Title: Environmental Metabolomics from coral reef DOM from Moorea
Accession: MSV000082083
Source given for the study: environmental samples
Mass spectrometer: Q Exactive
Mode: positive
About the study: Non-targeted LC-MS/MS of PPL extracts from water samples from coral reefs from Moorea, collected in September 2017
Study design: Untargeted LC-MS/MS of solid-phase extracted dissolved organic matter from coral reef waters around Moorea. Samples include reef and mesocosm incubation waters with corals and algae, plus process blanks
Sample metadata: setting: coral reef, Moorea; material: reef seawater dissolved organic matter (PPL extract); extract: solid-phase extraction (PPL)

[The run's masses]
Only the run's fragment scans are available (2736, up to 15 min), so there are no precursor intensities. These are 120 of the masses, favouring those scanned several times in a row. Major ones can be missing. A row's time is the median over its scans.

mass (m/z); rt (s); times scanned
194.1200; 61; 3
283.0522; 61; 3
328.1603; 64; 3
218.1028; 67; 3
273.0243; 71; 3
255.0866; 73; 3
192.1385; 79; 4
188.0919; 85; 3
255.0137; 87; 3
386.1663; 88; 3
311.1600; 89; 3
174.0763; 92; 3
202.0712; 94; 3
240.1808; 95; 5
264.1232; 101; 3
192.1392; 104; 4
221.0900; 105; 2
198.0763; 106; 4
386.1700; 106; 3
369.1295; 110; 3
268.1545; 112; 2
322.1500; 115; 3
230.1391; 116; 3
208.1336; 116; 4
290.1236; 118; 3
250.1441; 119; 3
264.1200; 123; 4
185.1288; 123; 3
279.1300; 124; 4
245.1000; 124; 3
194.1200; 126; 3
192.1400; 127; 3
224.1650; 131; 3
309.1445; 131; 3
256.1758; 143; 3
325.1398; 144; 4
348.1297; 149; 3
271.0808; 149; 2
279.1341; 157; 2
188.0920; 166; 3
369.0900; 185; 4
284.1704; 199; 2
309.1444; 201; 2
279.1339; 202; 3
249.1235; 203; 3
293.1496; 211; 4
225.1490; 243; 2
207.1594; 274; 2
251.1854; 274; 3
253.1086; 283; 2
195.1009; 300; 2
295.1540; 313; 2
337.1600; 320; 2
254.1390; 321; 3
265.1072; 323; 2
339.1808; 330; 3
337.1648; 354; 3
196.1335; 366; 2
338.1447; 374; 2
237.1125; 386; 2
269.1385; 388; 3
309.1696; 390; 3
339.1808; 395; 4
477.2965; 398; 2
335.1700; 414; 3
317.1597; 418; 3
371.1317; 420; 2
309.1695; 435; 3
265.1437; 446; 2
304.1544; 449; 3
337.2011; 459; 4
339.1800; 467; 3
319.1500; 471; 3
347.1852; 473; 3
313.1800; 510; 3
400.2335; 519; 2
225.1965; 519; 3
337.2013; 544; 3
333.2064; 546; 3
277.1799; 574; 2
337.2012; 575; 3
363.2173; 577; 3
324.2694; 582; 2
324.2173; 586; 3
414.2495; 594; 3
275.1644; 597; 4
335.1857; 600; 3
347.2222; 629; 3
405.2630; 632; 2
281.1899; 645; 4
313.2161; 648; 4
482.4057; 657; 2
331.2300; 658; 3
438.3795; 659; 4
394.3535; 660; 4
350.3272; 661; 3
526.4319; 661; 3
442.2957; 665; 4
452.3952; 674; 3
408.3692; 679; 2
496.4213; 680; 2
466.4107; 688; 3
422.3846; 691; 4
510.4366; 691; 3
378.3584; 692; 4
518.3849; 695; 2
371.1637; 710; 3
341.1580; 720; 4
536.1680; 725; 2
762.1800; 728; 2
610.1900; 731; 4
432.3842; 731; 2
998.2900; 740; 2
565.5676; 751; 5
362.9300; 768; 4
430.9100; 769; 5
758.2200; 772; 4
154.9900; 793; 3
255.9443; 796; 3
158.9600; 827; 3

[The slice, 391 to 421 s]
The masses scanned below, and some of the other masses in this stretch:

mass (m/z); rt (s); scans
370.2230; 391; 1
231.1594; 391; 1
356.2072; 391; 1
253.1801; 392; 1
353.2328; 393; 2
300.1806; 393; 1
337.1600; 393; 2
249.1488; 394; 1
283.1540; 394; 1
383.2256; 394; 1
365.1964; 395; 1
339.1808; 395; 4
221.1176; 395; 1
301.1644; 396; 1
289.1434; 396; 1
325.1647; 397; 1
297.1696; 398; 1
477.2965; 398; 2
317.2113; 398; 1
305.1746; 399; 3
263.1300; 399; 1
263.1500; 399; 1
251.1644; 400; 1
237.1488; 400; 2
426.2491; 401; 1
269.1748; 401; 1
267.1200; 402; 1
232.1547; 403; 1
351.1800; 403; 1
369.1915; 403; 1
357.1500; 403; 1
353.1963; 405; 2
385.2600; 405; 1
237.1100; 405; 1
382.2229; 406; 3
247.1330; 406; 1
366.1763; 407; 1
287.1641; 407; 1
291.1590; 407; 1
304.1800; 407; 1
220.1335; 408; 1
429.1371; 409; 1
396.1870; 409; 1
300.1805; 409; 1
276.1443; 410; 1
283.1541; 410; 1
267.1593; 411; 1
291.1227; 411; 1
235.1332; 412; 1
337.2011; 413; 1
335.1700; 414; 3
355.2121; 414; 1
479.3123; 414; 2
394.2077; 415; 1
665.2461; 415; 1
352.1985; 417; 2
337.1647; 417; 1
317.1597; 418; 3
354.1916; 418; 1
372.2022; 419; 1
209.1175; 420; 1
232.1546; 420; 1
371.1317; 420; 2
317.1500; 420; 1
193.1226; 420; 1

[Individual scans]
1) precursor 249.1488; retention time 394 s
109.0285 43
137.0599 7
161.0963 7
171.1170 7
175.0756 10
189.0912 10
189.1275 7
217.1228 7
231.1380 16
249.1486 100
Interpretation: Ion C15H21O3+, likely [M+H]+ of C15H20O3; structure open.
Assigned peaks: 249.1486 C15H21O3+ precursor; 231.1380 C15H19O2+ loss of H2O; 217.1228 C14H17O2+ loss of CH4O; 189.1275 C13H17O+ loss of C2H4O2; 189.0912 C12H13O2+ loss of C3H8O; 175.0756 C11H11O2+ loss of C4H10O; 171.1170 C13H15+ loss of C2H6O3; 161.0963 C11H13O+ loss of C4H8O2; 137.0599 C8H9O2+; 109.0285 C6H5O2+

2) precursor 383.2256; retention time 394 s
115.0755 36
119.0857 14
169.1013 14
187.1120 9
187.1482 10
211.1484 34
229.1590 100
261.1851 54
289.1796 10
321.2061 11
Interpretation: Small ions: 169.1013 C13H13+, 119.0857 C9H11+, 115.0755 C6H11O2+. Candidate ion formulas, none certain: C21H35O4S+, score 0.31. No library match.

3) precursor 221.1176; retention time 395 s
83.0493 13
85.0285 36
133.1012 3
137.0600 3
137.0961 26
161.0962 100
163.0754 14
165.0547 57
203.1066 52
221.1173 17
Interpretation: Composition C13H17O3+; not identified further.
Assigned peaks: 221.1173 C13H17O3+ precursor; 203.1066 C13H15O2+ loss of H2O; 165.0547 C9H9O3+ loss of C4H8; 163.0754 C10H11O2+ loss of C3H6O; 161.0962 C11H13O+ loss of C2H4O2; 137.0961 C9H13O+ loss of C4H4O2; 85.0285 C4H5O2+; 83.0493 C5H7O+

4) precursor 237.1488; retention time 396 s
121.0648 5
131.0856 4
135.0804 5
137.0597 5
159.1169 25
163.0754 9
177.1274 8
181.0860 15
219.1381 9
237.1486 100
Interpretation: Ion C14H21O3+, likely [M+H]+ of C14H20O3; structure open.
Assigned peaks: 237.1486 C14H21O3+ precursor; 219.1381 C14H19O2+ loss of H2O; 181.0860 C10H13O3+ loss of C4H8; 177.1274 C12H17O+ loss of C2H4O2; 163.0754 C10H11O2+ loss of C4H10O; 159.1169 C12H15+ loss of C2H6O3; 137.0597 C8H9O2+; 135.0804 C9H11O+; 121.0648 C8H9O+

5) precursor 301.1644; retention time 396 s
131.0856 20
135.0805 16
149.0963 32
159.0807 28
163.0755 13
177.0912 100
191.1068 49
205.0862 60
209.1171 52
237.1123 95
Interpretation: Ion C15H25O6+, likely [M+H]+ of C15H24O6; structure open.
Assigned peaks: 237.1123 C13H17O4+; 209.1171 C12H17O3+ loss of C3H8O3; 205.0862 C12H13O3+; 191.1068 C12H15O2+; 163.0755 C10H11O2+; 159.0807 C11H11O+; 149.0963 C10H13O+; 135.0805 C9H11O+

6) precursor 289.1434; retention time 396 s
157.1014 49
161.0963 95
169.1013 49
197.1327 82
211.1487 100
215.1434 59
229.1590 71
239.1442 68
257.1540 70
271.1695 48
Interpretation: Composition C17H21O4+; not identified further.
Assigned peaks: 215.1434 C15H19O+ loss of C2H2O3; 211.1487 C16H19+ loss of CH2O4; 197.1327 C15H17+ loss of C2H4O4; 169.1013 C13H13+; 161.0963 C11H13O+; 157.1014 C12H13+

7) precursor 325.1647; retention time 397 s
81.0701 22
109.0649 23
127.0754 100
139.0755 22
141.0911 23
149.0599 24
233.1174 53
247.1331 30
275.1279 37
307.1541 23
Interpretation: Ion C17H25O6+, likely [M+H]+ of C17H24O6; structure open.
Assigned peaks: 307.1541 C17H23O5+ loss of H2O; 275.1279 C16H19O4+; 247.1331 C15H19O3+ loss of C2H6O3; 233.1174 C14H17O3+ loss of C3H8O3; 149.0599 C9H9O2+; 141.0911 C8H13O2+; 139.0755 C8H11O2+; 127.0754 C7H11O2+; 109.0649 C7H9O+; 81.0701 C6H9+

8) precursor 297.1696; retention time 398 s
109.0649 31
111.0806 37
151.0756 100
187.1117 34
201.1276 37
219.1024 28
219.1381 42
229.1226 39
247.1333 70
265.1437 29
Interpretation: Composition C16H25O5+; not identified further.
Assigned peaks: 265.1437 C15H21O4+ loss of CH4O; 247.1333 C15H19O3+; 229.1226 C15H17O2+; 219.1381 C14H19O2+ loss of C2H6O3; 219.1024 C13H15O3+; 201.1276 C14H17O+; 187.1117 C13H15O+; 151.0756 C9H11O2+; 111.0806 C7H11O+; 109.0649 C7H9O+

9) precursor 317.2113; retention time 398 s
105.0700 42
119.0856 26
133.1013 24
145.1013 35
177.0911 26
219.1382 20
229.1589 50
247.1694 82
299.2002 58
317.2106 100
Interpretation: Composition C20H29O3+; not identified further.
Assigned peaks: 317.2106 C20H29O3+ precursor; 299.2002 C20H27O2+ loss of H2O; 247.1694 C16H23O2+ loss of C4H6O; 229.1589 C16H21O+ loss of C4H8O2; 219.1382 C14H19O2+ loss of C6H10O; 177.0911 C11H13O2+; 133.1013 C10H13+; 119.0856 C9H11+; 105.0700 C8H9+

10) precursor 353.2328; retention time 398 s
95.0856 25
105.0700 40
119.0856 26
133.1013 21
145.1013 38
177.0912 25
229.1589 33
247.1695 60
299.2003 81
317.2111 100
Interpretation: Ion C20H33O5+, likely [M+H]+ of C20H32O5; structure open.
Assigned peaks: 317.2111 C20H29O3+ loss of 2 H2O; 299.2003 C20H27O2+ loss of 3 H2O; 247.1695 C16H23O2+; 177.0912 C11H13O2+; 133.1013 C10H13+; 119.0856 C9H11+; 105.0700 C8H9+; 95.0856 C7H11+

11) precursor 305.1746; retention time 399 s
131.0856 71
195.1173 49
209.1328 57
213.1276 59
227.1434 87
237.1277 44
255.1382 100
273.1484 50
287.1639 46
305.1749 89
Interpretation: Composition C18H25O4+; not identified further.
Assigned peaks: 305.1749 C18H25O4+ precursor; 287.1639 C18H23O3+ loss of H2O; 273.1484 C17H21O3+ loss of CH4O; 255.1382 C17H19O2+; 237.1277 C17H17O+; 227.1434 C16H19O+ loss of C2H6O3; 213.1276 C15H17O+ loss of C3H8O3; 209.1328 C16H17+; 195.1173 C15H15+

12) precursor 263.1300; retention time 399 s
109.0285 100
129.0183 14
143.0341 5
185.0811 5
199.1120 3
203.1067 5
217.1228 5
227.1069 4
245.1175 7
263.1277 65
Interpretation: No formula scored well. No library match.

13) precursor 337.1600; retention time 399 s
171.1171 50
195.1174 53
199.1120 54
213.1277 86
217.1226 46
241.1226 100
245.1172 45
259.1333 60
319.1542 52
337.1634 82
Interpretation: Reads as calcium adduct ion (CaC13H31NO4S+).

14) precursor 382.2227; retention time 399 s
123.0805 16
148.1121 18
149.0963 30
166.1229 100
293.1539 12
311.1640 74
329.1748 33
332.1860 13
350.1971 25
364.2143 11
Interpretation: Composition C20H32NO6+; not identified further.
Assigned peaks: 350.1971 C19H28NO5+ loss of CH4O; 332.1860 C19H26NO4+; 329.1748 C20H25O4+ loss of 2 H2O + NH3; 311.1640 C20H23O3+; 293.1539 C20H21O2+; 166.1229 C10H16NO+; 149.0963 C10H13O+; 123.0805 C8H11O+

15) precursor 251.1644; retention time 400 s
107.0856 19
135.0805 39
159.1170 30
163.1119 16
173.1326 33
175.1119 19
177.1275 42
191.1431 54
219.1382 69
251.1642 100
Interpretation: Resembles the [M+H]+ spectrum of Methyl jasmonate (CCC=CCC1C(=O)CCC1CC(=O)OC, m/z 225.1485); the precursor differs by +C2H2. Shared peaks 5, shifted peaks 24. Ion C15H23O3+, neutral C15H22O3. Probably C2H2 more (two carbons and a double bond); the site is not known. The link is tentative.
Assigned peaks: 251.1642 C15H23O3+ precursor; 219.1382 C14H19O2+ loss of CH4O; 191.1431 C13H19O+ loss of C2H4O2; 177.1275 C12H17O+ loss of C3H6O2; 175.1119 C12H15O+ loss of C3H8O2; 173.1326 C13H17+ loss of C2H6O3; 159.1170 C12H15+ loss of C3H8O3; 135.0805 C9H11O+; 107.0856 C8H11+

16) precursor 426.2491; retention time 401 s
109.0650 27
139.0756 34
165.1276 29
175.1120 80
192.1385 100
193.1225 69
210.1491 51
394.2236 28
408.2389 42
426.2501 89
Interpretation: Composition C22H36NO7+; not identified further.
Assigned peaks: 426.2501 C22H36NO7+ precursor; 408.2389 C22H34NO6+ loss of H2O; 394.2236 C21H32NO6+ loss of CH4O; 210.1491 C12H20NO2+; 193.1225 C12H17O2+; 192.1385 C12H18NO+; 175.1120 C12H15O+; 165.1276 C11H17O+; 139.0756 C8H11O2+; 109.0650 C7H9O+

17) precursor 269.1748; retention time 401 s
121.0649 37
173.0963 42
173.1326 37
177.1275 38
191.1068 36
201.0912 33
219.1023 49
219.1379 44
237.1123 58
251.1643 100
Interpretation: Ion C15H25O4+, likely [M+H]+ of C15H24O4; structure open.
Assigned peaks: 251.1643 C15H23O3+ loss of H2O; 219.1379 C14H19O2+; 191.1068 C12H15O2+; 177.1275 C12H17O+ loss of C3H8O3; 173.1326 C13H17+; 173.0963 C12H13O+; 121.0649 C8H9O+

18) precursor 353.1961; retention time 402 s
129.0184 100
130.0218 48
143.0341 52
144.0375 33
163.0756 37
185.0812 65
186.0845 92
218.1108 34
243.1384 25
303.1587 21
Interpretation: Ion formula probably C19H29O6+.
Assigned peaks: 303.1587 C18H23O4+; 243.1384 C16H19O2+; 185.0812 C9H13O4+; 163.0756 C10H11O2+; 143.0341 C6H7O4+; 129.0184 C5H5O4+

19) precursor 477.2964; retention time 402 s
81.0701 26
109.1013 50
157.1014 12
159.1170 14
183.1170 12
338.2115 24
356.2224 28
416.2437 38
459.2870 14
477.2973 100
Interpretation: Ion C26H41N2O6+, likely [M+H]+ of C26H40N2O6; structure open.
Assigned peaks: 477.2973 C26H41N2O6+ precursor; 459.2870 C26H39N2O5+ loss of H2O; 416.2437 C24H34NO5+ loss of C2H7NO; 356.2224 C22H30NO3+; 183.1170 C14H15+; 159.1170 C12H15+; 157.1014 C12H13+; 109.1013 C8H13+; 81.0701 C6H9+

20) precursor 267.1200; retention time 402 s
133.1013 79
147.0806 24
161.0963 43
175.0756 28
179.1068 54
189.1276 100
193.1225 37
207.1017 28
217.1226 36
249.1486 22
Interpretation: Ion formula probably C12H20NaO5+. This scan alone may not settle the call.
Assigned peaks: 207.1017 C12H15O3+; 193.1225 C12H17O2+; 179.1068 C11H15O2+; 175.0756 C11H11O2+; 161.0963 C11H13O+; 147.0806 C10H11O+; 133.1013 C10H13+

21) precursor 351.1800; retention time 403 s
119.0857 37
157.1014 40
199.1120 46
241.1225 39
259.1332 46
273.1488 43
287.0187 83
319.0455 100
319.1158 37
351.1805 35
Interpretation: Reads as calcium adduct ion (CaC13H31N2O6+).

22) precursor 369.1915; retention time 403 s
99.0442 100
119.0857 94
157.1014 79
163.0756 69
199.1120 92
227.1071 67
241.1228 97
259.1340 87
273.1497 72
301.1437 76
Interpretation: Ion formula probably C19H29O7+.
Assigned peaks: 301.1437 C18H21O4+; 273.1497 C17H21O3+; 259.1340 C16H19O3+; 241.1228 C16H17O2+; 199.1120 C14H15O+; 163.0756 C10H11O2+; 157.1014 C12H13+; 119.0857 C9H11+; 99.0442 C5H7O2+

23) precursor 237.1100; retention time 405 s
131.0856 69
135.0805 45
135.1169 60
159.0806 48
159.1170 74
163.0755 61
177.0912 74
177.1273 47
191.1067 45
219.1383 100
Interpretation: Ion formula probably C11H18NaO4+. The call may need more than this one scan.
Assigned peaks: 177.0912 C11H13O2+; 163.0755 C10H11O2+; 159.0806 C11H11O+; 135.1169 C10H15+; 135.0805 C9H11O+

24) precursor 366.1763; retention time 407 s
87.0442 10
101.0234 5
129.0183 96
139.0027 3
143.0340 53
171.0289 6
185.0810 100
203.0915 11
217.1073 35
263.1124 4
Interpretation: Ion C15H28NO9+, likely [M+NH4]+ of C15H24O9; structure open. Class: Carboxylic acids and derivatives.
Assigned peaks: 217.1073 C10H17O5+; 203.0915 C9H15O5+; 185.0810 C9H13O4+; 171.0289 C7H7O5+; 143.0340 C6H7O4+; 129.0183 C5H5O4+; 101.0234 C4H5O3+; 87.0442 C4H7O2+

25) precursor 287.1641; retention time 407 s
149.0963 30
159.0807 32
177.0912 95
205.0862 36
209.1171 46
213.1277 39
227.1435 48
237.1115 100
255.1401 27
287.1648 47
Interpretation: Composition C18H23O3+; not identified further.
Assigned peaks: 287.1648 C18H23O3+ precursor; 227.1435 C16H19O+ loss of C2H4O2; 213.1277 C15H17O+ loss of C3H6O2; 209.1171 C12H17O3+ loss of C6H6; 205.0862 C12H13O3+ loss of C6H10; 177.0912 C11H13O2+; 159.0807 C11H11O+; 149.0963 C10H13O+

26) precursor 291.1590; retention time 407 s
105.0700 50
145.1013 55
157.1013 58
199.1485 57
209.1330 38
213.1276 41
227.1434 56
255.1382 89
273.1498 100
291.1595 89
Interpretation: Composition C17H23O4+; not identified further.
Assigned peaks: 291.1595 C17H23O4+ precursor; 273.1498 C17H21O3+ loss of H2O; 255.1382 C17H19O2+ loss of 2 H2O; 227.1434 C16H19O+ loss of CH2O2 + H2O; 213.1276 C15H17O+ loss of C2H6O3; 209.1330 C16H17+; 199.1485 C15H19+ loss of C2H4O4; 157.1013 C12H13+; 105.0700 C8H9+

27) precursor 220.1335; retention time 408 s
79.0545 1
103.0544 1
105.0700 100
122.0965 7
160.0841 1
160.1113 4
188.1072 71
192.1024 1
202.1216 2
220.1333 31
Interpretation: Ion C13H18NO2+, likely [M+H]+ of C13H17NO2; structure open.
Assigned peaks: 220.1333 C13H18NO2+ precursor; 188.1072 C12H14NO+ loss of CH4O; 122.0965 C8H12N+ loss of C5H6O2; 105.0700 C8H9+

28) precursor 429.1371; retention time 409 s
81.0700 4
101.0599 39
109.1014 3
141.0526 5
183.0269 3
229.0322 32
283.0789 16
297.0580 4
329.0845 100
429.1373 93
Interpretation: Neutral losses: C6H10O4 to 283.0789. Candidate ion formulas, none certain: C17H26NaO11+, score 0.61. Top candidate: [M+Na]+ of C17H26O11. Assuming C17H26NaO11+: assigned ions: 329.0845 C12H18NaO9+, 283.0789 C11H16NaO7+, 229.0322 C7H10NaO7+, 141.0526 C5H10NaO3+, 101.0599 C5H9O2+. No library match.

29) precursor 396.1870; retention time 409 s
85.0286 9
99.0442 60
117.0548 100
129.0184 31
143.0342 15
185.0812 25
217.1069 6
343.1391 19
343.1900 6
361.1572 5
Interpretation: Ion C16H30NO10+, likely [M+NH4]+ of C16H26O10; structure open.
Assigned peaks: 343.1391 C16H23O8+ loss of 2 H2O + NH3; 217.1069 C10H17O5+; 185.0812 C9H13O4+; 143.0342 C6H7O4+; 129.0184 C5H5O4+; 117.0548 C5H9O3+; 99.0442 C5H7O2+; 85.0286 C4H5O2+

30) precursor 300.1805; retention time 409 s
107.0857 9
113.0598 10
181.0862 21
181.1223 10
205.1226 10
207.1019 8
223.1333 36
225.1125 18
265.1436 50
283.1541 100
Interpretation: Ion C15H26NO5+, likely [M+NH4]+ of C15H22O5; structure open.
Assigned peaks: 283.1541 C15H23O5+ loss of NH3; 265.1436 C15H21O4+ loss of H2O + NH3; 225.1125 C12H17O4+ loss of C3H9NO; 223.1333 C13H19O3+ loss of C2H7NO2; 207.1019 C12H15O3+; 205.1226 C13H17O2+; 181.1223 C11H17O2+; 181.0862 C10H13O3+; 113.0598 C6H9O2+; 107.0857 C8H11+

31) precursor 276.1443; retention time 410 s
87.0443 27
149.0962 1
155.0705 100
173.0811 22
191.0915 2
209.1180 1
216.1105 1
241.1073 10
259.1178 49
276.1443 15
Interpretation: Composition C12H22NO6+; not identified further.
Assigned peaks: 276.1443 C12H22NO6+ precursor; 259.1178 C12H19O6+ loss of NH3; 241.1073 C12H17O5+ loss of H2O + NH3; 173.0811 C8H13O4+; 155.0705 C8H11O3+; 87.0443 C4H7O2+

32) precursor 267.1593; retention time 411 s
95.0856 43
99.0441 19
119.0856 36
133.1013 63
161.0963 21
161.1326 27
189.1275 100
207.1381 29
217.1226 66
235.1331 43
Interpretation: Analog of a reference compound (CC1C(=O)OC2C1CCC1(C)C(=O)C(=O)C(O)C(C)C21); mass difference -13.9793, +H2 -O. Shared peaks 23, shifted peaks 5. Ion C15H23O4+, neutral C15H22O4. The link is tentative.
Assigned peaks: 235.1331 C14H19O3+ loss of CH4O; 217.1226 C14H17O2+; 207.1381 C13H19O2+ loss of C2H4O2; 189.1275 C13H17O+ loss of C2H6O3; 161.1326 C12H17+; 161.0963 C11H13O+; 133.1013 C10H13+; 119.0856 C9H11+; 95.0856 C7H11+

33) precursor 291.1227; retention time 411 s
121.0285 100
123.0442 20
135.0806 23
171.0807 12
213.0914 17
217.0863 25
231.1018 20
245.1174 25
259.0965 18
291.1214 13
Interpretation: Ion C16H19O5+, likely [M+H]+ of C16H18O5; structure open.
Assigned peaks: 291.1214 C16H19O5+ precursor; 259.0965 C15H15O4+ loss of CH4O; 245.1174 C15H17O3+ loss of CH2O2; 231.1018 C14H15O3+ loss of C2H4O2; 217.0863 C13H13O3+ loss of C3H6O2; 213.0914 C14H13O2+ loss of C2H6O3; 171.0807 C12H11O+; 135.0806 C9H11O+; 123.0442 C7H7O2+; 121.0285 C7H5O2+

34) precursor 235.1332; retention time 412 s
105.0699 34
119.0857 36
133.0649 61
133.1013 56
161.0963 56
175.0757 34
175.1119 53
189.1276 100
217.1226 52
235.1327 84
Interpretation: Composition C14H19O3+; not identified further.
Assigned peaks: 235.1327 C14H19O3+ precursor; 217.1226 C14H17O2+ loss of H2O; 189.1276 C13H17O+ loss of CH2O2; 175.1119 C12H15O+ loss of C2H4O2; 175.0757 C11H11O2+ loss of C3H8O; 161.0963 C11H13O+ loss of C3H6O2; 133.1013 C10H13+; 133.0649 C9H9O+; 119.0857 C9H11+; 105.0699 C8H9+

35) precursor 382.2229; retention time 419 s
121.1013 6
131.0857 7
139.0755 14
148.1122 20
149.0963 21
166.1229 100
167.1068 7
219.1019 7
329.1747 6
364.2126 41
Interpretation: Composition C20H32NO6+; not identified further.
Assigned peaks: 364.2126 C20H30NO5+ loss of H2O; 329.1747 C20H25O4+ loss of 2 H2O + NH3; 219.1019 C13H15O3+; 167.1068 C10H15O2+; 166.1229 C10H16NO+; 149.0963 C10H13O+; 148.1122 C10H14N+; 139.0755 C8H11O2+; 121.1013 C9H13+

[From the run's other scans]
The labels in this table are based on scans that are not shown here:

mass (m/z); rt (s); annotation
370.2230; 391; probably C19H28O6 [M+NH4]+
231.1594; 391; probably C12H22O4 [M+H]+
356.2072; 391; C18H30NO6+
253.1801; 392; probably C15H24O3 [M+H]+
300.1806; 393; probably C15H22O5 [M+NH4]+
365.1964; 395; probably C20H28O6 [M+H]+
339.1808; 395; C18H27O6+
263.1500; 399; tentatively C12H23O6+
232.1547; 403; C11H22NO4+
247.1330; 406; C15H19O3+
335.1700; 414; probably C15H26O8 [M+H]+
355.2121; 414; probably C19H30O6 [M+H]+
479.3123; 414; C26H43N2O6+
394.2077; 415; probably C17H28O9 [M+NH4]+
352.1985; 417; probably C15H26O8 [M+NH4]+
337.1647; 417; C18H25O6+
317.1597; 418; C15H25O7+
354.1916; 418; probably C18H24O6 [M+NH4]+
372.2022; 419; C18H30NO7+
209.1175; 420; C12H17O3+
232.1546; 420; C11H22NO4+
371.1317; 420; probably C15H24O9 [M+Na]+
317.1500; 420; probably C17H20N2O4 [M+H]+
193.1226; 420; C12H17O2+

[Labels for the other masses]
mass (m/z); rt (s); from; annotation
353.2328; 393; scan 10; probably C20H32O5 [M+H]+
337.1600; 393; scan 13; probably a calcium adduct ion
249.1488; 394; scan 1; probably C15H20O3 [M+H]+
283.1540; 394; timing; probably [M+H]+ of the molecule that gives 300.1806 (C15H22O5)
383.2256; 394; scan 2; unknown
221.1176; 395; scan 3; C13H17O3+
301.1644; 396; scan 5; probably C15H24O6 [M+H]+
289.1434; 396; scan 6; C17H21O4+
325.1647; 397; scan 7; probably C17H24O6 [M+H]+
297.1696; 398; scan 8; C16H25O5+
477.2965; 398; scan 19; probably C26H40N2O6 [M+H]+
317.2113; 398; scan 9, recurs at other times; C20H29O3+ (perhaps background, or a peak's tail)
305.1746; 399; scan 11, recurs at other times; C18H25O4+ (perhaps background, or a peak's tail)
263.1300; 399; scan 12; unknown
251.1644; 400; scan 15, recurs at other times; probably C15H22O3 [M+H]+ (perhaps background, or a peak's tail)
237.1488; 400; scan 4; probably C14H20O3 [M+H]+
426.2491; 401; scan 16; C22H36NO7+
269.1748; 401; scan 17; probably C15H24O4 [M+H]+
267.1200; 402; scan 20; tentatively C12H20NaO5+
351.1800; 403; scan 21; probably a calcium adduct ion
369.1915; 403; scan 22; tentatively C19H29O7+
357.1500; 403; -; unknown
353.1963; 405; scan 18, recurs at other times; tentatively C19H29O6+ (perhaps background, or a peak's tail)
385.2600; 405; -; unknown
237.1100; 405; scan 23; tentatively C11H18NaO4+
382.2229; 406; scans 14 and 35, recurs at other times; C20H32NO6+ (perhaps background, or a peak's tail)
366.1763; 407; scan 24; probably C15H24O9 [M+NH4]+
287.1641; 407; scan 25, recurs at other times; C18H23O3+ (perhaps background, or a peak's tail)
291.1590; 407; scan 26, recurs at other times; C17H23O4+ (perhaps background, or a peak's tail)
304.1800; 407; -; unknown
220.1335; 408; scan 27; probably C13H17NO2 [M+H]+
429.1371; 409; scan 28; unknown
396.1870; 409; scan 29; probably C16H26O10 [M+NH4]+
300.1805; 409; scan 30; probably C15H22O5 [M+NH4]+
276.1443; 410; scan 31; C12H22NO6+
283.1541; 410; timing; probably [M+H]+ of the molecule that gives 300.1805 (C15H22O5)
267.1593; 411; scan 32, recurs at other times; C15H23O4+ (perhaps background, or a peak's tail)
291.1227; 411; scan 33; probably C16H18O5 [M+H]+
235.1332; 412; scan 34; C14H19O3+
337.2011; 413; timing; probably [M+H-H2O]+ of the molecule that gives 355.2121 (C19H30O6)
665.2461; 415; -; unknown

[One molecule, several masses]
- At 393 s, 2 masses probably come from one molecule, C15H22O5: 300.1806 [M+NH4]+ and 283.1540 [M+H]+.
- At 409 s, 2 masses probably come from one molecule, C15H22O5: 300.1805 [M+NH4]+ and 283.1541 [M+H]+.
- At 414 s, 2 masses probably come from one molecule, C19H30O6: 355.2121 [M+H]+ and 337.2011 [M+H-H2O]+.